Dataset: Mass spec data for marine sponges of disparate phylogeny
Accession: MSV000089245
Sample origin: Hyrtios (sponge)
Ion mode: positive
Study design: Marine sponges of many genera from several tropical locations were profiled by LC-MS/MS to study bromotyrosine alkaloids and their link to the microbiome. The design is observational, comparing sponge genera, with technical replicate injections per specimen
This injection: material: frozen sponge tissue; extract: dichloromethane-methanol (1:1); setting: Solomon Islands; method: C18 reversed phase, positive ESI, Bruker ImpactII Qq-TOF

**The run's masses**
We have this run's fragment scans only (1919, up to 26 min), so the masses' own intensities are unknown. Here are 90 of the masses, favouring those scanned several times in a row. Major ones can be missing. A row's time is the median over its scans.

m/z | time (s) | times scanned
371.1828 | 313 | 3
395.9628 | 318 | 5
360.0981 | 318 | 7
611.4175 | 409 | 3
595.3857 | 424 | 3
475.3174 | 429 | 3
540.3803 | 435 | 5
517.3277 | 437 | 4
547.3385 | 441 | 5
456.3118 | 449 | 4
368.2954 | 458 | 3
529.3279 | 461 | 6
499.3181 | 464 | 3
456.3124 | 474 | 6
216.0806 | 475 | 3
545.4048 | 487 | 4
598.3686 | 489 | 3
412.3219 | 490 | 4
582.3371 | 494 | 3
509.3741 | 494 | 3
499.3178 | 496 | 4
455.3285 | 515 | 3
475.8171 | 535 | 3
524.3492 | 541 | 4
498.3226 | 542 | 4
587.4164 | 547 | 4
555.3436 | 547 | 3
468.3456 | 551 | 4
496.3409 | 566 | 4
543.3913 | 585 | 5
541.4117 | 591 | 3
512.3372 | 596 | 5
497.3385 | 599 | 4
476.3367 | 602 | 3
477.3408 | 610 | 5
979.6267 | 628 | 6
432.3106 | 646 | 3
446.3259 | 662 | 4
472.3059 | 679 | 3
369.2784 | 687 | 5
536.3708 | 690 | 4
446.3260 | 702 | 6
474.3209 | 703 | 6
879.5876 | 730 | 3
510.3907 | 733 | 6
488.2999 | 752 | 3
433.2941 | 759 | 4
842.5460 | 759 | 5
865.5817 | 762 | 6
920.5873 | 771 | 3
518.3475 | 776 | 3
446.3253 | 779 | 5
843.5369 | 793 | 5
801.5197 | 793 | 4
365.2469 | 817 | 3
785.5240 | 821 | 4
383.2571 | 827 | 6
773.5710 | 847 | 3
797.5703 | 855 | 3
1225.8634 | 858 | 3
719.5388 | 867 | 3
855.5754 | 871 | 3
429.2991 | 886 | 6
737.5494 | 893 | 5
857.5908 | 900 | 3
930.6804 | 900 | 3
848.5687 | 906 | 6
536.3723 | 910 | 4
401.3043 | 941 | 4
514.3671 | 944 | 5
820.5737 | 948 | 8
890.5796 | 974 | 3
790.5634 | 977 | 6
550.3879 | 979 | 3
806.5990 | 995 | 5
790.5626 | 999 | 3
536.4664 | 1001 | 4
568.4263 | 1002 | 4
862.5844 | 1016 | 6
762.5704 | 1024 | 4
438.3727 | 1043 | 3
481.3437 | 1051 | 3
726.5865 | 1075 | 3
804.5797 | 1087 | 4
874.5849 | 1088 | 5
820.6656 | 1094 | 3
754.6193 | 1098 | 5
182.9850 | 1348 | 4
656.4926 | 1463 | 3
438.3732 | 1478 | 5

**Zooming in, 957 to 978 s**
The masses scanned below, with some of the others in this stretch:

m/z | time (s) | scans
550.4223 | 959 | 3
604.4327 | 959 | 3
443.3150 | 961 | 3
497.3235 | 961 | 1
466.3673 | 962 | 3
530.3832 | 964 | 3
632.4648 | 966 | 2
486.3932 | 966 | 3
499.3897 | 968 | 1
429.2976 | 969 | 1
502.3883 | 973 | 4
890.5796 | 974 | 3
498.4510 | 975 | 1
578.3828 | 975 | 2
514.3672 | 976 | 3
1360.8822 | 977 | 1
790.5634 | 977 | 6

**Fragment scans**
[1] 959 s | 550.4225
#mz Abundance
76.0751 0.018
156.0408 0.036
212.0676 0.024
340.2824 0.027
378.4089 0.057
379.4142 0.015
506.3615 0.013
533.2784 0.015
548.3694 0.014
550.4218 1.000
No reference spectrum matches. Ranked ion formulas (unconfirmed): C29H61NO6P+, score 0.67. Top candidate: [M+H]+ of C29H60NO6P. Assuming C29H61NO6P+: fragments: 506.3615 C26H53NO6P+, 378.4089 C26H52N+, 340.2824 C20H38NO3+, 212.0676 C6H15NO5P+, 156.0408 C3H11NO4P+, 76.0751 C3H10NO+.

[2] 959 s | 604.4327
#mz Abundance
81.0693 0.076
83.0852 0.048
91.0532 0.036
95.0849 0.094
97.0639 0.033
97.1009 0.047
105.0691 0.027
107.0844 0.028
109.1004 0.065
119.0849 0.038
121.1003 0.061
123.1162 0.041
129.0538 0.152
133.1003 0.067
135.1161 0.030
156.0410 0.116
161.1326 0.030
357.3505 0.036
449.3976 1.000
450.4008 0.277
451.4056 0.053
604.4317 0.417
Likely formula C32H62NO7P ([M+H]+, ion C32H63NO7P+). Class: Glycerophospholipids.
Candidates for C32H62NO7P [M+H]+, with the chance of each: CCCCCCCCCCCCCCCCC=CCCC=CCCCC(=O)OCC(O)COP(=O)(O)OCCNC (in silico), p=0.18 | none of these, p=0.82
Peaks: 604.4317 precursor | 449.3976 C29H53O3+ | 156.0410 C3H11NO4P+ | 133.1003 C10H13+ | 129.0538 C6H9O3+ | 123.1162 C9H15+ | 121.1003 C9H13+ | 109.1004 C8H13+ | 97.1009 C7H13+ | 95.0849 C7H11+ | 83.0852 C6H11+ | 81.0693 C6H9+

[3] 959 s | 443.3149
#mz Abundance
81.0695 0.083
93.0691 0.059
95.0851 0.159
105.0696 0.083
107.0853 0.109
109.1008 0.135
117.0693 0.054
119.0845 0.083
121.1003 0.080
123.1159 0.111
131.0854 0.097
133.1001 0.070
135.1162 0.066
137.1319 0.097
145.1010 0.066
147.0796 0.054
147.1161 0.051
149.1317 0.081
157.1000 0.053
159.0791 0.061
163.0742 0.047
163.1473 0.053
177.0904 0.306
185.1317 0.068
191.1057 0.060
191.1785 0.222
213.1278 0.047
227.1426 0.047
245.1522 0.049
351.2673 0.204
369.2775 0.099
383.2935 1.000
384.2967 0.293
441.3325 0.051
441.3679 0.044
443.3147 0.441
Composition C28H43O4+; not identified further.
Peaks: 443.3147 precursor | 383.2935 C26H39O2+ loss of C2H4O2 | 369.2775 C25H37O2+ loss of C3H6O2 | 351.2673 C25H35O+ loss of C3H8O3 | 245.1522 C16H21O2+ | 227.1426 C16H19O+ | 213.1278 C15H17O+ | 191.1057 C12H15O2+ | 185.1317 C14H17+ | 177.0904 C11H13O2+ | 163.1473 C12H19+ | 163.0742 C10H11O2+ | 159.0791 C11H11O+ | 157.1000 C12H13+ | 149.1317 C11H17+ | 147.1161 C11H15+ | 147.0796 C10H11O+ | 145.1010 C11H13+ | 137.1319 C10H17+ | 135.1162 C10H15+ | 133.1001 C10H13+ | 131.0854 C10H11+ | 123.1159 C9H15+ | 121.1003 C9H13+ | 119.0845 C9H11+ | 117.0693 C9H9+ | 109.1008 C8H13+ | 107.0853 C8H11+ | 105.0696 C8H9+ | 95.0851 C7H11+ | 93.0691 C7H9+ | 81.0695 C6H9+

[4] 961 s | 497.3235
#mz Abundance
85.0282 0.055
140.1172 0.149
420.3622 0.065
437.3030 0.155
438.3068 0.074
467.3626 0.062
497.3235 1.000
Tentative composition C29H46NaO5+.

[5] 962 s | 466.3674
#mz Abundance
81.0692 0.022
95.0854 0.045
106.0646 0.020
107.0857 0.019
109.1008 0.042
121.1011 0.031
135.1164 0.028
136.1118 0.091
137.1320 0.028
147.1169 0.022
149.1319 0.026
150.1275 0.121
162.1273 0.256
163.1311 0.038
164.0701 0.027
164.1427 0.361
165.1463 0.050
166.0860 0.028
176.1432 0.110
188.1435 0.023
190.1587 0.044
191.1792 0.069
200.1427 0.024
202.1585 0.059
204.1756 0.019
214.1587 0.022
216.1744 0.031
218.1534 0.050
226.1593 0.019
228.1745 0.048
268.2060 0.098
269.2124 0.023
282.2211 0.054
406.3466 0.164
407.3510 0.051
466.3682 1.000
Likely formula C31H47NO2 ([M+H]+, ion C31H48NO2+).
Candidates for C31H47NO2 [M+H]+, with the chance of each: CC(=O)OC1CC2C3(C)CCCC(C)(C)C3CCC2(C)C2C=Cc3cn(CC(C)C)cc3C12C, p=0.21 | C=C(C)C1CCC2(C)C(CC=C3C4CC(C)(C)CCC4(C(=O)OC)CCC32C)C1(C)CCC#N, p=0.04 | CC1(C)CCC2(C)CCC3(C)C(C(=O)CC4C5(C)Cc6cnoc6C(C)(C)C5CCC43C)C2C1, p=0.04 | none of these, p=0.71
Peaks: 466.3682 precursor | 406.3466 C29H44N+ loss of C2H4O2 | 282.2211 C20H28N+ | 268.2060 C19H26N+ | 228.1745 C16H22N+ | 226.1593 C16H20N+ | 218.1534 C14H20NO+ | 216.1744 C15H22N+ | 214.1587 C15H20N+ | 202.1585 C14H20N+ | 200.1427 C14H18N+ | 190.1587 C13H20N+ | 188.1435 C13H18N+ | 176.1432 C12H18N+ | 166.0860 C9H12NO2+ | 164.1427 C11H18N+ | 164.0701 C9H10NO2+ | 162.1273 C11H16N+ | 150.1275 C10H16N+ | 149.1319 C11H17+ | 147.1169 C11H15+ | 137.1320 C10H17+ | 136.1118 C9H14N+ | 135.1164 C10H15+ | 121.1011 C9H13+ | 109.1008 C8H13+ | 107.0857 C8H11+ | 106.0646 C7H8N+ | 95.0854 C7H11+ | 81.0692 C6H9+

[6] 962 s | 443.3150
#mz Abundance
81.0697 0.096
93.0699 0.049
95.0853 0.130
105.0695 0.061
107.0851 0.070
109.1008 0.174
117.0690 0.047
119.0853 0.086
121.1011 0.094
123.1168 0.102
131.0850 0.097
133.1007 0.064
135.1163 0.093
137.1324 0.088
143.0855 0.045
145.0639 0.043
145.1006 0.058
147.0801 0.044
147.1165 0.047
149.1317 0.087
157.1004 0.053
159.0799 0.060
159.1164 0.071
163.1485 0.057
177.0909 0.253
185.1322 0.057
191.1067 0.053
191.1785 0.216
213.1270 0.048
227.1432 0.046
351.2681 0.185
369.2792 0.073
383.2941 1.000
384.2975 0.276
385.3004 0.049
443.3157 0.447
Composition C28H43O4+; not identified further.
Peaks: 443.3157 precursor | 383.2941 C26H39O2+ loss of C2H4O2 | 369.2792 C25H37O2+ loss of C3H6O2 | 351.2681 C25H35O+ loss of C3H8O3 | 227.1432 C16H19O+ | 213.1270 C15H17O+ | 191.1067 C12H15O2+ | 185.1322 C14H17+ | 177.0909 C11H13O2+ | 163.1485 C12H19+ | 159.1164 C12H15+ | 159.0799 C11H11O+ | 157.1004 C12H13+ | 149.1317 C11H17+ | 147.1165 C11H15+ | 147.0801 C10H11O+ | 145.1006 C11H13+ | 145.0639 C10H9O+ | 143.0855 C11H11+ | 137.1324 C10H17+ | 135.1163 C10H15+ | 133.1007 C10H13+ | 131.0850 C10H11+ | 123.1168 C9H15+ | 121.1011 C9H13+ | 119.0853 C9H11+ | 117.0690 C9H9+ | 109.1008 C8H13+ | 107.0851 C8H11+ | 105.0695 C8H9+ | 95.0853 C7H11+ | 93.0699 C7H9+ | 81.0697 C6H9+

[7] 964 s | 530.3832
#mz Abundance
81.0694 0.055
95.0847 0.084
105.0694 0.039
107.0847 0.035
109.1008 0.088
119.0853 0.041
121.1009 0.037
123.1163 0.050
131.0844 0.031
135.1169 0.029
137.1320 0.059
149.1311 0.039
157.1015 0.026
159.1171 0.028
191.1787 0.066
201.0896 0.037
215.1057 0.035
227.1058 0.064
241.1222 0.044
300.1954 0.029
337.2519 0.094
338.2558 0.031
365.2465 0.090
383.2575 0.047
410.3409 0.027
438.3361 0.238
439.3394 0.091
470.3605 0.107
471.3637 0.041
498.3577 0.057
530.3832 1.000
Likely formula C32H51NO5 ([M+H]+, ion C32H52NO5+).
Peaks: 530.3832 precursor | 498.3577 C31H48NO4+ loss of CH4O | 470.3605 C30H48NO3+ loss of C2H4O2 | 438.3361 C29H44NO2+ loss of C3H8O3 | 410.3409 C28H44NO+ | 383.2575 C25H35O3+ | 337.2519 C24H33O+ | 300.1954 C19H26NO2+ | 241.1222 C16H17O2+ | 227.1058 C15H15O2+ | 215.1057 C14H15O2+ | 201.0896 C13H13O2+ | 159.1171 C12H15+ | 157.1015 C12H13+ | 149.1311 C11H17+ | 137.1320 C10H17+ | 135.1169 C10H15+ | 131.0844 C10H11+ | 123.1163 C9H15+ | 121.1009 C9H13+ | 119.0853 C9H11+ | 109.1008 C8H13+ | 107.0847 C8H11+ | 105.0694 C8H9+ | 95.0847 C7H11+ | 81.0694 C6H9+

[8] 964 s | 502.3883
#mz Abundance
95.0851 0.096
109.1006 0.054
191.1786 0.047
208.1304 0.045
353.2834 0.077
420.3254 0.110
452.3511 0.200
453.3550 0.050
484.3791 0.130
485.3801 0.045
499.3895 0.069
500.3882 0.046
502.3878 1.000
Tentative composition C31H52NO4+.
Peaks: 502.3878 precursor | 484.3791 C31H50NO3+ loss of H2O | 452.3511 C30H46NO2+ | 420.3254 C29H42NO+ | 353.2834 C25H37O+ | 109.1006 C8H13+ | 95.0851 C7H11+

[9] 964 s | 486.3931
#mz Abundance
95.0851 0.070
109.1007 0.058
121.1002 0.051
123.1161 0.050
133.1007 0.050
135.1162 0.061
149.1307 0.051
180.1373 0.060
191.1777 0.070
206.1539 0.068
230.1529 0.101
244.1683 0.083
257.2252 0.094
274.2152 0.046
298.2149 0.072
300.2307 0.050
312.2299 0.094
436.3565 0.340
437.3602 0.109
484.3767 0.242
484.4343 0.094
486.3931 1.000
Likely formula C31H51NO3 ([M+H]+, ion C31H52NO3+).
Peaks: 486.3931 precursor | 436.3565 C30H46NO+ | 312.2299 C21H30NO+ | 300.2307 C20H30NO+ | 298.2149 C20H28NO+ | 274.2152 C18H28NO+ | 257.2252 C19H29+ | 244.1683 C16H22NO+ | 230.1529 C15H20NO+ | 206.1539 C13H20NO+ | 180.1373 C11H18NO+ | 135.1162 C10H15+ | 133.1007 C10H13+ | 123.1161 C9H15+ | 121.1002 C9H13+ | 109.1007 C8H13+ | 95.0851 C7H11+

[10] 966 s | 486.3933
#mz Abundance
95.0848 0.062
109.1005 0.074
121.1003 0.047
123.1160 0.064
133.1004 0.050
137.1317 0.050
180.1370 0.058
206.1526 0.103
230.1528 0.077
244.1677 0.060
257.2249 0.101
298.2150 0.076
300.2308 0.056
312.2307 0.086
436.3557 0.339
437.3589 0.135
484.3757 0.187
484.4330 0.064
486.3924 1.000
Likely formula C31H51NO3 ([M+H]+, ion C31H52NO3+).
Peaks: 486.3924 precursor | 436.3557 C30H46NO+ | 312.2307 C21H30NO+ | 300.2308 C20H30NO+ | 298.2150 C20H28NO+ | 257.2249 C19H29+ | 244.1677 C16H22NO+ | 230.1528 C15H20NO+ | 206.1526 C13H20NO+ | 180.1370 C11H18NO+ | 137.1317 C10H17+ | 133.1004 C10H13+ | 123.1160 C9H15+ | 121.1003 C9H13+ | 109.1005 C8H13+ | 95.0848 C7H11+

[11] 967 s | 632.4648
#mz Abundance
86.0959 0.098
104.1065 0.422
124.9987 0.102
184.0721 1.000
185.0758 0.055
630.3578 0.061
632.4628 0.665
Likely the lipid LPC 26:2 (C34H66NO7P, [M+H]+).
Peaks: 632.4628 precursor | 184.0721 C5H15NO4P+ | 124.9987 C2H6O4P+ | 104.1065 C5H14NO+ | 86.0959 C5H12N+

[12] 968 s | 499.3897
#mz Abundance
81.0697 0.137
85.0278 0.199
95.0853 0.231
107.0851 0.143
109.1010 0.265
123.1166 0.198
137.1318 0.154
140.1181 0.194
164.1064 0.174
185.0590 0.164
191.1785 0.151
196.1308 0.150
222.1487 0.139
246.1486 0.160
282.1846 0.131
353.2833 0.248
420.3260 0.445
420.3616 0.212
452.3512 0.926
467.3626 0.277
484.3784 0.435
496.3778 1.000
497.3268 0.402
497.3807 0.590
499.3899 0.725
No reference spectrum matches. No formula scored well. Losses from the precursor: CH4O to 467.3626. Low-mass fragments fit 137.1318 C10H17+, 123.1166 C9H15+, 109.1010 C8H13+, 107.0851 C8H11+, 95.0853 C7H11+, 85.0278 C4H5O2+, 81.0697 C6H9+.

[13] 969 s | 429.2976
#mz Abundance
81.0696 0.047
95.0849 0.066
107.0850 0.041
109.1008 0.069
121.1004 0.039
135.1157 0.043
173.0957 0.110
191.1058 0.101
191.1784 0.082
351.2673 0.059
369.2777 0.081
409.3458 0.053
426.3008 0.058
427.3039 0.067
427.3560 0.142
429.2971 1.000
Tentative composition C27H41O4+. The call may need more than this one scan.
Peaks: 429.2971 precursor | 369.2777 C25H37O2+ loss of C2H4O2 | 351.2673 C25H35O+ loss of C2H6O3 | 191.1058 C12H15O2+ | 173.0957 C12H13O+ | 135.1157 C10H15+ | 121.1004 C9H13+ | 109.1008 C8H13+ | 107.0850 C8H11+ | 95.0849 C7H11+ | 81.0696 C6H9+

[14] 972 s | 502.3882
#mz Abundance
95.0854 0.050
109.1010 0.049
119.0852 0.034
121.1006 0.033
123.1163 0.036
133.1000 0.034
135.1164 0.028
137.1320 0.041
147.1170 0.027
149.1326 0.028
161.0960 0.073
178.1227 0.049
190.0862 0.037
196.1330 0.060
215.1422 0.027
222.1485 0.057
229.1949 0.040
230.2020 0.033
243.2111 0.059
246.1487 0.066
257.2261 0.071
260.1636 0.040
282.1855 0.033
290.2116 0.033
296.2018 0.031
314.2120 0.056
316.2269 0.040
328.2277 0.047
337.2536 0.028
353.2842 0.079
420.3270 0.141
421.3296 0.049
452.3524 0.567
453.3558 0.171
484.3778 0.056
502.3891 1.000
Composition C31H52NO4+; not identified further.
Peaks: 502.3891 precursor | 484.3778 C31H50NO3+ loss of H2O | 452.3524 C30H46NO2+ | 420.3270 C29H42NO+ | 353.2842 C25H37O+ | 328.2277 C21H30NO2+ | 316.2269 C20H30NO2+ | 314.2120 C20H28NO2+ | 290.2116 C18H28NO2+ | 260.1636 C16H22NO2+ | 257.2261 C19H29+ | 246.1487 C15H20NO2+ | 243.2111 C18H27+ | 229.1949 C17H25+ | 222.1485 C13H20NO2+ | 215.1422 C15H19O+ | 196.1330 C11H18NO2+ | 190.0862 C11H12NO2+ | 178.1227 C11H16NO+ | 161.0960 C11H13O+ | 149.1326 C11H17+ | 147.1170 C11H15+ | 137.1320 C10H17+ | 135.1164 C10H15+ | 133.1000 C10H13+ | 123.1163 C9H15+ | 121.1006 C9H13+ | 119.0852 C9H11+ | 109.1010 C8H13+ | 95.0854 C7H11+

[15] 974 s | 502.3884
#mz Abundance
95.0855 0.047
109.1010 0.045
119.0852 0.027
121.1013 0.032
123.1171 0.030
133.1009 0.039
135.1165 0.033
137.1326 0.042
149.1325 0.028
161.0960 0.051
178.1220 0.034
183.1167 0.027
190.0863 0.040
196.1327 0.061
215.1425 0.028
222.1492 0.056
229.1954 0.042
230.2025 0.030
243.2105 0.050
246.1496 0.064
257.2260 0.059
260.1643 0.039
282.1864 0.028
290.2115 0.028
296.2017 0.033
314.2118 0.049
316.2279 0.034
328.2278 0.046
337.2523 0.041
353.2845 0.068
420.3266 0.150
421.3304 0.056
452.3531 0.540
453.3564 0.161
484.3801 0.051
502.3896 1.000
Composition C31H52NO4+; not identified further.
Peaks: 502.3896 precursor | 452.3531 C30H46NO2+ | 420.3266 C29H42NO+ | 353.2845 C25H37O+ | 328.2278 C21H30NO2+ | 316.2279 C20H30NO2+ | 314.2118 C20H28NO2+ | 290.2115 C18H28NO2+ | 260.1643 C16H22NO2+ | 257.2260 C19H29+ | 246.1496 C15H20NO2+ | 243.2105 C18H27+ | 229.1954 C17H25+ | 222.1492 C13H20NO2+ | 215.1425 C15H19O+ | 196.1327 C11H18NO2+ | 190.0863 C11H12NO2+ | 183.1167 C14H15+ | 178.1220 C11H16NO+ | 161.0960 C11H13O+ | 149.1325 C11H17+ | 137.1326 C10H17+ | 135.1165 C10H15+ | 133.1009 C10H13+ | 123.1171 C9H15+ | 121.1013 C9H13+ | 119.0852 C9H11+ | 109.1010 C8H13+ | 95.0855 C7H11+

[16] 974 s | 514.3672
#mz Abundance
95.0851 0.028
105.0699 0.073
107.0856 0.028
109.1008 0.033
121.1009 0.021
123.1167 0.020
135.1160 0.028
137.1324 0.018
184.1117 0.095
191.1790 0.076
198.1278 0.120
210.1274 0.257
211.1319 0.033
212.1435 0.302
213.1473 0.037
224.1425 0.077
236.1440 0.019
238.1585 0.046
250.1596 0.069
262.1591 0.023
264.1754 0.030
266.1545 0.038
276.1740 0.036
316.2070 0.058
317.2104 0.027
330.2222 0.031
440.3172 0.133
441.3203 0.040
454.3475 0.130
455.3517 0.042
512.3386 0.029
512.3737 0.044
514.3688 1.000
Likely formula C35H47NO2 ([M+H]+, ion C35H48NO2+).
Candidates for C35H47NO2 [M+H]+, with the chance of each: CC(=O)OC1CC2C3(C)CCCC(C)(C)C3CCC2(C)C2C=Cc3cn(CCc4ccccc4)cc3C12C, p=0.44 | none of these, p=0.56
Peaks: 514.3688 precursor | 454.3475 C33H44N+ loss of C2H4O2 | 330.2222 C24H28N+ | 276.1740 C20H22N+ | 266.1545 C18H20NO+ | 264.1754 C19H22N+ | 262.1591 C19H20N+ | 250.1596 C18H20N+ | 238.1585 C17H20N+ | 236.1440 C17H18N+ | 224.1425 C16H18N+ | 212.1435 C15H18N+ | 210.1274 C15H16N+ | 198.1278 C14H16N+ | 184.1117 C13H14N+ | 137.1324 C10H17+ | 135.1160 C10H15+ | 123.1167 C9H15+ | 121.1009 C9H13+ | 109.1008 C8H13+ | 107.0856 C8H11+ | 105.0699 C8H9+ | 95.0851 C7H11+

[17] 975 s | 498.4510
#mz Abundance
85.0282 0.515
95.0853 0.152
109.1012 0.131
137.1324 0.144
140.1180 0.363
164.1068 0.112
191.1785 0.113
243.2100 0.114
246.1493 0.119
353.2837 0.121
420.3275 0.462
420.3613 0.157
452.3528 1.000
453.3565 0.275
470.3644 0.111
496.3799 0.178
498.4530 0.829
Composition C30H60NO4+; not identified further. This scan alone may not settle the call.

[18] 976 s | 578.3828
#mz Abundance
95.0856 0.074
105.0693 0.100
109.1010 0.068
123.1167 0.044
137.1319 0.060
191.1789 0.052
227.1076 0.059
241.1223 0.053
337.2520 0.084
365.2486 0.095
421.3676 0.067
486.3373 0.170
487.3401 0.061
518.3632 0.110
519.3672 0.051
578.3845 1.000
Likely formula C36H51NO5 ([M+H]+, ion C36H52NO5+).
Peaks: 578.3845 precursor | 518.3632 C34H48NO3+ loss of C2H4O2 | 486.3373 C33H44NO2+ loss of C3H8O3 | 365.2486 C25H33O2+ | 337.2520 C24H33O+ | 241.1223 C16H17O2+ | 137.1319 C10H17+ | 123.1167 C9H15+ | 109.1010 C8H13+ | 105.0693 C8H9+ | 95.0856 C7H11+

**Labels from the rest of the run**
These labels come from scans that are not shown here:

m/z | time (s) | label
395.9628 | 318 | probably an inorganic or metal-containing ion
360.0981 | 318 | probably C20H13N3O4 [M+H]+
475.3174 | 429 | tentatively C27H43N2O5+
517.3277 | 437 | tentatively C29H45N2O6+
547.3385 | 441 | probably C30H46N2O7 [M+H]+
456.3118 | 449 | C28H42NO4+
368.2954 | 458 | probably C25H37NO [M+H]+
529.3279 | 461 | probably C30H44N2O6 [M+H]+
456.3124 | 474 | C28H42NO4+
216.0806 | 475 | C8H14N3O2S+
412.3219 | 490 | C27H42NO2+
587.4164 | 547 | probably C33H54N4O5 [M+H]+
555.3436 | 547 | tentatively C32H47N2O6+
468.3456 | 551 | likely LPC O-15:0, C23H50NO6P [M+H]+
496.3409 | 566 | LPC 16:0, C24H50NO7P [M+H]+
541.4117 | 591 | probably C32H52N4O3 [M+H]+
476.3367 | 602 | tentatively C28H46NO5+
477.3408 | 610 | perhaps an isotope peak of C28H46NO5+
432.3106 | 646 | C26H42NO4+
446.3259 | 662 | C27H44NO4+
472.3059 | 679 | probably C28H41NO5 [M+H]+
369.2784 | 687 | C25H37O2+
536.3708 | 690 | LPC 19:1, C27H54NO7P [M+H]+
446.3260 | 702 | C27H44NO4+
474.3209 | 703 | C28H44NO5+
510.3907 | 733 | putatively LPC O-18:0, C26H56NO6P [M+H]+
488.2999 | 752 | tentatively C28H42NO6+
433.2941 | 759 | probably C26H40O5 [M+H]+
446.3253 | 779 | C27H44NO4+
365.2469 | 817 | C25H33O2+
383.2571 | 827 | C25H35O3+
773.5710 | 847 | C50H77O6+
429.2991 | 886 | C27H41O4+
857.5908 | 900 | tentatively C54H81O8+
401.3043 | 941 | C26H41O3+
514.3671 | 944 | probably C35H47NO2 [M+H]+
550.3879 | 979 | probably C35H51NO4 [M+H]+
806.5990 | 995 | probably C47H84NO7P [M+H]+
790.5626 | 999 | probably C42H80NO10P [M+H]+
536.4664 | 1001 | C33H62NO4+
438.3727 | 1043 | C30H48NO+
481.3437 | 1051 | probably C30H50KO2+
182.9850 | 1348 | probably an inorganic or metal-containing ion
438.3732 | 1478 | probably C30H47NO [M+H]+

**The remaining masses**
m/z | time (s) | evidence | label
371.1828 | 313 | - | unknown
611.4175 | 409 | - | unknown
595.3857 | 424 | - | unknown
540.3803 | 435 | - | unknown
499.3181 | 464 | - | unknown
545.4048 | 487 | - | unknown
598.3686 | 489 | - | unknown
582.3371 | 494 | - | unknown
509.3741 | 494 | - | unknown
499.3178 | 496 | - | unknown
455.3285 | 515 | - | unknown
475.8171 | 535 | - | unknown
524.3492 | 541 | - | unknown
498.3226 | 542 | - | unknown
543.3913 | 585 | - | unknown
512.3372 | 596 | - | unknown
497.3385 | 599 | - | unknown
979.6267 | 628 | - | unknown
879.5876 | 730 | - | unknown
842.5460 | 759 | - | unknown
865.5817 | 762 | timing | probably [2M+H]+ of the molecule that gives 433.2941 (C26H40O5)
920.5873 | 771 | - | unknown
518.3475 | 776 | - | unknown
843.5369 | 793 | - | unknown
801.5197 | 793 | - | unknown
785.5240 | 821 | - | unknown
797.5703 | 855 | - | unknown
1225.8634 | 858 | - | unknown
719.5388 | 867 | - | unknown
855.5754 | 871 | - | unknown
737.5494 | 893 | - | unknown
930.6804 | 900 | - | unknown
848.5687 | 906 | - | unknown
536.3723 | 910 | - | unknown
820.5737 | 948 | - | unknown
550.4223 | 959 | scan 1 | unknown
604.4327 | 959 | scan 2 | probably C32H62NO7P [M+H]+
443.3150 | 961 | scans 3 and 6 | C28H43O4+
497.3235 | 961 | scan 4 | tentatively C29H46NaO5+
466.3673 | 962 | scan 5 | probably C31H47NO2 [M+H]+
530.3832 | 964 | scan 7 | probably C32H51NO5 [M+H]+
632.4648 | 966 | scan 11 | likely LPC 26:2, C34H66NO7P [M+H]+
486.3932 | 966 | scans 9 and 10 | probably C31H51NO3 [M+H]+
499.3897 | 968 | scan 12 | unknown
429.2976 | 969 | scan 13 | tentatively C27H41O4+
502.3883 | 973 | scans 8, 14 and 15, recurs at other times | tentatively C31H52NO4+ (perhaps background, or a peak's tail)
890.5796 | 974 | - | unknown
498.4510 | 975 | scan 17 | probably C30H60NO4+
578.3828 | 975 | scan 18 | probably C36H51NO5 [M+H]+
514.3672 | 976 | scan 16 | probably C35H47NO2 [M+H]+
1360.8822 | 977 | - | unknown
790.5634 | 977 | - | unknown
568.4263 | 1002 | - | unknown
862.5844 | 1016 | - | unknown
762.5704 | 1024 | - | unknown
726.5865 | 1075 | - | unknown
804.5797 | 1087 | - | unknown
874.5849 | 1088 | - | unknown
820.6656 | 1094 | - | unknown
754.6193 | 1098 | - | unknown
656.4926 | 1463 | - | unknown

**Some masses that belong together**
- At 759 s, 2 masses probably come from one molecule, C26H40O5: 433.2941 [M+H]+ and 865.5817 [2M+H]+.